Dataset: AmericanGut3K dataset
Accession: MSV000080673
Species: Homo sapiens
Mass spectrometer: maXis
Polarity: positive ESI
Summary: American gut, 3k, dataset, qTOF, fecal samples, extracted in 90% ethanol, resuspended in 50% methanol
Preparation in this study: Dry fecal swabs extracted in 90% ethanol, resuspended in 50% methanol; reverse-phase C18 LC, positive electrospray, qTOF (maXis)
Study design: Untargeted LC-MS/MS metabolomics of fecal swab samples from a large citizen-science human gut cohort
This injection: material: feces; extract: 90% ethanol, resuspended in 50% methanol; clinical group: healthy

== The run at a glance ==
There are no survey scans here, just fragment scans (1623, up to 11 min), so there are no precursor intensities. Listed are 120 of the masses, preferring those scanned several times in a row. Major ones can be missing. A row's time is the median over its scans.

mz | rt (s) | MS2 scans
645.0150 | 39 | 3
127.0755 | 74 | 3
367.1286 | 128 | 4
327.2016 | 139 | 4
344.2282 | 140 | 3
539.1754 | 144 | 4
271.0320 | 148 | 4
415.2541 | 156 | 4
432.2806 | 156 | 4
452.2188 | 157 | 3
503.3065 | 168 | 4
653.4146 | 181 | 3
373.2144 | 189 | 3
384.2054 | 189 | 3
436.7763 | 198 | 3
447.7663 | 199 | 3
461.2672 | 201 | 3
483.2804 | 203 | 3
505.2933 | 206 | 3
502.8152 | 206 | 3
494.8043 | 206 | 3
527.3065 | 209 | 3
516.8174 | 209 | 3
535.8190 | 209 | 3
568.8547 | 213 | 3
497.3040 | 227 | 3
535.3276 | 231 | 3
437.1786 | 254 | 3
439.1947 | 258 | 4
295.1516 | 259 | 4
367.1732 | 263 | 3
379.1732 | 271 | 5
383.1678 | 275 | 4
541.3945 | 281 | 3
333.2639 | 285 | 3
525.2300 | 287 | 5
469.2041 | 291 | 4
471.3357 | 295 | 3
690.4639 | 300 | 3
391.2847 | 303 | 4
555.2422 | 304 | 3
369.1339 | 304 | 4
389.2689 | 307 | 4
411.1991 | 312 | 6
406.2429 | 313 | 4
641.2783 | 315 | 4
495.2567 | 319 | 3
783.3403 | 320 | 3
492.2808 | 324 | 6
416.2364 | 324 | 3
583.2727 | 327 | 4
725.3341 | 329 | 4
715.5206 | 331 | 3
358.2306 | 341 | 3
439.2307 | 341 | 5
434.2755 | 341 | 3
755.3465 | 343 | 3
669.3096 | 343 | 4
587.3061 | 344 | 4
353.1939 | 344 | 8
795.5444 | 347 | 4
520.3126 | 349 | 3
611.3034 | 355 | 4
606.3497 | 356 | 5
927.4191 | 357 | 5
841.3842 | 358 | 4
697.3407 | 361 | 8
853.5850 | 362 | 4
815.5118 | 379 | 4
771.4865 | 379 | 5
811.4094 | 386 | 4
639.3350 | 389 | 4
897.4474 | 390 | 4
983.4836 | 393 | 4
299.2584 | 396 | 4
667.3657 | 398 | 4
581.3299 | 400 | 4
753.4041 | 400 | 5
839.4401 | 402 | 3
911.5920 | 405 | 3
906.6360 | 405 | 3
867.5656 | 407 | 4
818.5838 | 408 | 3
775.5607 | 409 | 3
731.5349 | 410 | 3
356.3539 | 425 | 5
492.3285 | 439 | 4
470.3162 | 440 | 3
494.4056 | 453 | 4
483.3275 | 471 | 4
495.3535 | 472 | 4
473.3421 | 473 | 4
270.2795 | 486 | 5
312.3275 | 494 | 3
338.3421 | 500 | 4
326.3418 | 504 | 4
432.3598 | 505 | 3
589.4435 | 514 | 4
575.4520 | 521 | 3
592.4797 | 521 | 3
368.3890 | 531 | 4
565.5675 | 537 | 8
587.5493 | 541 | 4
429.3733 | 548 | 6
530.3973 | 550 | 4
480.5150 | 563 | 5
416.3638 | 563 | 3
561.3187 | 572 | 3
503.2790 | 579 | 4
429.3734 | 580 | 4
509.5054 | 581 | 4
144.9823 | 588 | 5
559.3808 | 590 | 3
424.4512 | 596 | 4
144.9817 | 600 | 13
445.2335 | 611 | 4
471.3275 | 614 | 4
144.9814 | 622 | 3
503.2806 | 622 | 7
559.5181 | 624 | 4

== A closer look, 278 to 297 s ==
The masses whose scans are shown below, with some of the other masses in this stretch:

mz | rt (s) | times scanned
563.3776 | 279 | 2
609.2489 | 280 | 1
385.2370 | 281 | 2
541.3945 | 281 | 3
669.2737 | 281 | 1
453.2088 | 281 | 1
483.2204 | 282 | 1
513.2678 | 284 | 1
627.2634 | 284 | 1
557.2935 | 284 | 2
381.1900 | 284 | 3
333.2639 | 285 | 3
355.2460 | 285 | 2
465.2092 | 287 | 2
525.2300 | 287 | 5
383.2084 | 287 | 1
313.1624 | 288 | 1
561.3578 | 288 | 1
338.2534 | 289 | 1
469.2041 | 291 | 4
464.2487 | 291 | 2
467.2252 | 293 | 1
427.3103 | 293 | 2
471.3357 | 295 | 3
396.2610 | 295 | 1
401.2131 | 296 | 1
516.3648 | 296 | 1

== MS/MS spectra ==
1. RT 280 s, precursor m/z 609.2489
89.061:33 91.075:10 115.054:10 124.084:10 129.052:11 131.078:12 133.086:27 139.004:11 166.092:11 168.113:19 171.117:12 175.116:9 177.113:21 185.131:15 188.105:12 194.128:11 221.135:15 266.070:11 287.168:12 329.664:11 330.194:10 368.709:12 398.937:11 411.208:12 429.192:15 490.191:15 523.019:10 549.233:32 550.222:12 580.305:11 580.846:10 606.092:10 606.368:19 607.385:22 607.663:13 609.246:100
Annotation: Best ion formula, uncertain: C28H42NaO13+. A better scan would help confirm this.

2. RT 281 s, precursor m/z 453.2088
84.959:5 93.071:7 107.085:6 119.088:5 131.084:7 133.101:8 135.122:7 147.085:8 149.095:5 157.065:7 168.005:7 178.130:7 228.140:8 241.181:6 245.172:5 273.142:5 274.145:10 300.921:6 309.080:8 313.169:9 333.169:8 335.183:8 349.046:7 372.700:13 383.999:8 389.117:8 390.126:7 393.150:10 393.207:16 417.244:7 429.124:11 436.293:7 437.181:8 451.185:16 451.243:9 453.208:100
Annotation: Best ion formula, uncertain: C21H34NaO9+. A better scan would help confirm this.

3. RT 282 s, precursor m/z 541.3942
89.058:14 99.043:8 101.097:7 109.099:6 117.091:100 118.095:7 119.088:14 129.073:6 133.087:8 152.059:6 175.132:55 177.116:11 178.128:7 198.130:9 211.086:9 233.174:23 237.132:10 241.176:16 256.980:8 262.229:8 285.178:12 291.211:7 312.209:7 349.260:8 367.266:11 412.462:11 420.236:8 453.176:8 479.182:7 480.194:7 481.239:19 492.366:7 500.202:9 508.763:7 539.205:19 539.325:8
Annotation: [M+H]+ of C27H56O10, probably PPG (9), CC(O)COC(C)COC(C)COC(C)COC(C)COC(C)COC(C)COC(C)COC(C)CO. Confidence 0.83. Likely class: Organooxygen compounds.
Possible structures for C27H56O10 [M+H]+ (probability): PPG (9), CC(O)COC(C)COC(C)COC(C)COC(C)COC(C)COC(C)COC(C)COC(C)CO: 0.83; other: 0.17
Assigned peaks: m/z 99.043 C5H7O2+; m/z 101.097 C6H13O+; m/z 117.091 C6H13O2+; m/z 175.132 C9H19O3+; m/z 233.174 C12H25O4+; m/z 237.132 C10H21O6+; m/z 291.211 C22H27+

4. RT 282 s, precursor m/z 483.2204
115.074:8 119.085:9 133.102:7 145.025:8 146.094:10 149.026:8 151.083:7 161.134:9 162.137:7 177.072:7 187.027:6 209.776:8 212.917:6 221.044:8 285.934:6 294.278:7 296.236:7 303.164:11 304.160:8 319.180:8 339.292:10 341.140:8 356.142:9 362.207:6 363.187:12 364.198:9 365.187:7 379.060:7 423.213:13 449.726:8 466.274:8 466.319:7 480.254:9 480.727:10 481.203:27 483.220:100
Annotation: By mass alone: 119.085 C9H11+.

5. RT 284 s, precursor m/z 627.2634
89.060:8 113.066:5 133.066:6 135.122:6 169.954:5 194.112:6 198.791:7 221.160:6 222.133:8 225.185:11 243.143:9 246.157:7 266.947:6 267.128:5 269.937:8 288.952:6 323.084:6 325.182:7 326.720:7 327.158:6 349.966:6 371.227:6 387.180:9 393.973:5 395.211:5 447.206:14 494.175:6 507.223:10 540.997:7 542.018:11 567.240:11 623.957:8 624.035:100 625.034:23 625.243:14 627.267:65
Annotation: Precursor loses C2H4O2 to 567.240. By mass alone: 89.060 C4H9O2+.

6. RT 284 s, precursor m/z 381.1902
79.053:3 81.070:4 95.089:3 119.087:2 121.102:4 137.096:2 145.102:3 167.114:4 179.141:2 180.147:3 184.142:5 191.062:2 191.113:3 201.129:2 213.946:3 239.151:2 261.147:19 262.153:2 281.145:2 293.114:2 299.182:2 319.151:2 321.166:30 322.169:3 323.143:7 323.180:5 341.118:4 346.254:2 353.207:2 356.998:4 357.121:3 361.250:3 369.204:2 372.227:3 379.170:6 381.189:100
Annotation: C18H30NaO7+; most likely C18H30O7 as [M+Na]+. No structure assigned. A better scan would help confirm this. Confidence 0.90.
Possible structures for C18H30O7 [M+Na]+ (probability): 2-[6-(2,4-diacetyloxybutyl)-3-methyloxan-2-yl]ethyl acetate, CC(=O)OCCC(CC1CCC(C)C(CCOC(C)=O)O1)OC(C)=O: 0.13; other: 0.87
Assigned peaks: m/z 79.053 C6H7+; m/z 81.070 C6H9+; m/z 121.102 C9H13+; m/z 137.096 C9H13O+; m/z 145.102 C11H13+; m/z 179.141 C10H20NaO+; m/z 299.182 C14H28NaO5+ loss of C4H2O2; m/z 319.151 C16H24NaO5+ loss of C2H6O2; m/z 321.166 C16H26NaO5+ loss of C2H4O2; m/z 323.180 C16H28NaO5+ loss of C2H2O2; m/z 381.189 C18H30NaO7+ (precursor)

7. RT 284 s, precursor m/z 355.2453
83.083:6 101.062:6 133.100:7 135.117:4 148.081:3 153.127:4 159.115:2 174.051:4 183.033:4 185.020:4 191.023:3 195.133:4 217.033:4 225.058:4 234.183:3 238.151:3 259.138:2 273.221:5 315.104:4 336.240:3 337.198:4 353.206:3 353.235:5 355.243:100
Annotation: Composition C18H36NaO5+; not identified further. This ion alone may not settle the call.

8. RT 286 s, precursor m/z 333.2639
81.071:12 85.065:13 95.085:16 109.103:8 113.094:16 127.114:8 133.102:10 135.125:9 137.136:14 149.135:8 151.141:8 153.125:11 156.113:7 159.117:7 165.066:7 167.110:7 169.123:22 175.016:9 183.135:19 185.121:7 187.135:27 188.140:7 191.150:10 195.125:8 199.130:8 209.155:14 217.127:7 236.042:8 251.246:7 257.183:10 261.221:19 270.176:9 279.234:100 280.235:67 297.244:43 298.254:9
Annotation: Composition C18H37O5+; not identified further. A better scan would help confirm this.

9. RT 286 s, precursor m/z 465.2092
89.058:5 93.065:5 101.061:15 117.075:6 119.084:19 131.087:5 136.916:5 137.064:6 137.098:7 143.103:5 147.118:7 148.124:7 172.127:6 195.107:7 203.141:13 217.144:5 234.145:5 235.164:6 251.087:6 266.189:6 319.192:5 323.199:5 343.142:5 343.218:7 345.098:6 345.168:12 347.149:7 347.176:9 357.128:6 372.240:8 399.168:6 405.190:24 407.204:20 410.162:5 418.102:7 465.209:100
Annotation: Best ion formula, uncertain: C22H34NaO9+. A better scan would help confirm this.

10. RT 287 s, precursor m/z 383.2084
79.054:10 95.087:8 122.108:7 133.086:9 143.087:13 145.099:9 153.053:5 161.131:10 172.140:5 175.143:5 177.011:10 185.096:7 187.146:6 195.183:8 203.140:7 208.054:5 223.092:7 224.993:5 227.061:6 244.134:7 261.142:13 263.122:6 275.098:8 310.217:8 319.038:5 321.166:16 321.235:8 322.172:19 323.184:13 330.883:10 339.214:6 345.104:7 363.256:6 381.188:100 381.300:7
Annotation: By mass alone: 79.054 C6H7+.

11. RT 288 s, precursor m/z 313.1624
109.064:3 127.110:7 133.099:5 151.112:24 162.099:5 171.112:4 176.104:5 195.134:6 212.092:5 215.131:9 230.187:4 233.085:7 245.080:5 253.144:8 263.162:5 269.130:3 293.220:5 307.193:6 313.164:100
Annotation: Best ion formula, uncertain: C14H26NaO6+. A better scan would help confirm this.

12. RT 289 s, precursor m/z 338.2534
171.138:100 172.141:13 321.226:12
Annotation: [M+NH4]+ of C16H32O6, probably 2-[2-[2-(2-hydroxyethoxy)ethoxy]ethoxy]ethyl octanoate, CCCCCCCC(=O)OCCOCCOCCOCCO. Confidence 0.70.
Possible structures for C16H32O6 [M+NH4]+ (probability): 2-[2-[2-(2-hydroxyethoxy)ethoxy]ethoxy]ethyl octanoate, CCCCCCCC(=O)OCCOCCOCCOCCO: 0.70; CCCCC(CC)C(=O)OCCOCCOCCOCCO: 0.04; other: 0.26
Assigned peaks: m/z 171.138 C10H19O2+ (*CCOC(=O)CCCCCCC); m/z 321.226 C16H33O6+ loss of NH3

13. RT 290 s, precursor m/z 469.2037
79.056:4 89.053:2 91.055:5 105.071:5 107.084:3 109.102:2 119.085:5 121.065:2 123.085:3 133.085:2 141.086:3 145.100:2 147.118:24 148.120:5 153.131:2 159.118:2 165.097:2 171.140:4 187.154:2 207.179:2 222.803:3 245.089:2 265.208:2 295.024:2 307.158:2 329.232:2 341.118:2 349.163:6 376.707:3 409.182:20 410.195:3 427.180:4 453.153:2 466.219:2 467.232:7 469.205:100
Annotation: Best ion formula, uncertain: C21H34NaO10+.

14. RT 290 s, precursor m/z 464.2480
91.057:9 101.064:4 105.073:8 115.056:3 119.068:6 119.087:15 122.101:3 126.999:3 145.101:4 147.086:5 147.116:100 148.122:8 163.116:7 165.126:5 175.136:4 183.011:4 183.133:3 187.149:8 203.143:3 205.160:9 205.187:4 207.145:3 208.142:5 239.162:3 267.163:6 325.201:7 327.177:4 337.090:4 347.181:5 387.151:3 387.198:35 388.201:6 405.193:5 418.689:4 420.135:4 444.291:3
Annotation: Best ion formula, uncertain: C21H38NO10+. A better scan would help confirm this. Confidence 0.81.
Assigned peaks: m/z 145.101 C11H13+; m/z 147.116 C11H15+; m/z 165.126 C11H17O+; m/z 187.149 C14H19+; m/z 325.201 C18H29O5+

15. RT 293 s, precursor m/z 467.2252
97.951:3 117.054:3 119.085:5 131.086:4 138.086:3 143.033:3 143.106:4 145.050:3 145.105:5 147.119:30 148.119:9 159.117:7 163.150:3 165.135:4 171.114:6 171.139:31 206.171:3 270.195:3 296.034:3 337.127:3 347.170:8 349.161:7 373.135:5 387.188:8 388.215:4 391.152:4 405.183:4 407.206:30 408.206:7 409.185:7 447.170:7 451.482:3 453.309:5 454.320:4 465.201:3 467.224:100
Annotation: Best ion formula, uncertain: C22H36NaO9+. A better scan would help confirm this.

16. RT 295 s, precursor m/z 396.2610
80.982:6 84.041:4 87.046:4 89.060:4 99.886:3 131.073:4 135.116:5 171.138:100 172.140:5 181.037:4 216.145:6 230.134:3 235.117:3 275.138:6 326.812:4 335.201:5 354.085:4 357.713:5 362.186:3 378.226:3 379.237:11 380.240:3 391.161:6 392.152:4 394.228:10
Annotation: By mass alone: 171.138 C10H19O2+. Tentative formulas, best first: C18H38NO8+, score 0.18.

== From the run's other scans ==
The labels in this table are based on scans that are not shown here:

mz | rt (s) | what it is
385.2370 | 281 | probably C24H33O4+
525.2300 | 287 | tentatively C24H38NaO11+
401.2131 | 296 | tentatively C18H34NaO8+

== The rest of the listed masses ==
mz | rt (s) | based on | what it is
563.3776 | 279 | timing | probably [M+Na]+ of the molecule that gives 541.3945 (likely PPG (9)), usually a lab contaminant
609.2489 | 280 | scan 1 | tentatively C28H42NaO13+
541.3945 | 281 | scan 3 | likely PPG (9), C27H56O10 [M+H]+, usually a lab contaminant
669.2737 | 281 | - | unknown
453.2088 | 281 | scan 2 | tentatively C21H34NaO9+
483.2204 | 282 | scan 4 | unknown
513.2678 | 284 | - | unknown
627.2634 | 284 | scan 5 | unknown
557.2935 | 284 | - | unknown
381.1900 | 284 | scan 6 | probably C18H30O7 [M+Na]+
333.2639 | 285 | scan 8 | probably C18H37O5+
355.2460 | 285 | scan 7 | probably C18H36NaO5+
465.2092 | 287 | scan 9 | tentatively C22H34NaO9+
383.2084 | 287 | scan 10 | unknown
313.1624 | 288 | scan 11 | tentatively C14H26NaO6+
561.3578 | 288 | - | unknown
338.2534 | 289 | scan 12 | likely 2-[2-[2-(2-hydroxyethoxy)ethoxy]ethoxy]ethyl octanoate, C16H32O6 [M+NH4]+, usually a lab contaminant
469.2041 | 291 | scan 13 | tentatively C21H34NaO10+
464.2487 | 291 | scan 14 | tentatively C21H38NO10+
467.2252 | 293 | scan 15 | tentatively C22H36NaO9+
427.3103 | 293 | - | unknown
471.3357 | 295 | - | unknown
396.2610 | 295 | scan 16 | unknown
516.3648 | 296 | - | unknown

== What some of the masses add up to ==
- At 281 s, 2 masses probably come from one molecule, likely PPG (9) (C27H56O10), usually a lab contaminant: 541.3945 [M+H]+ and 563.3776 [M+Na]+.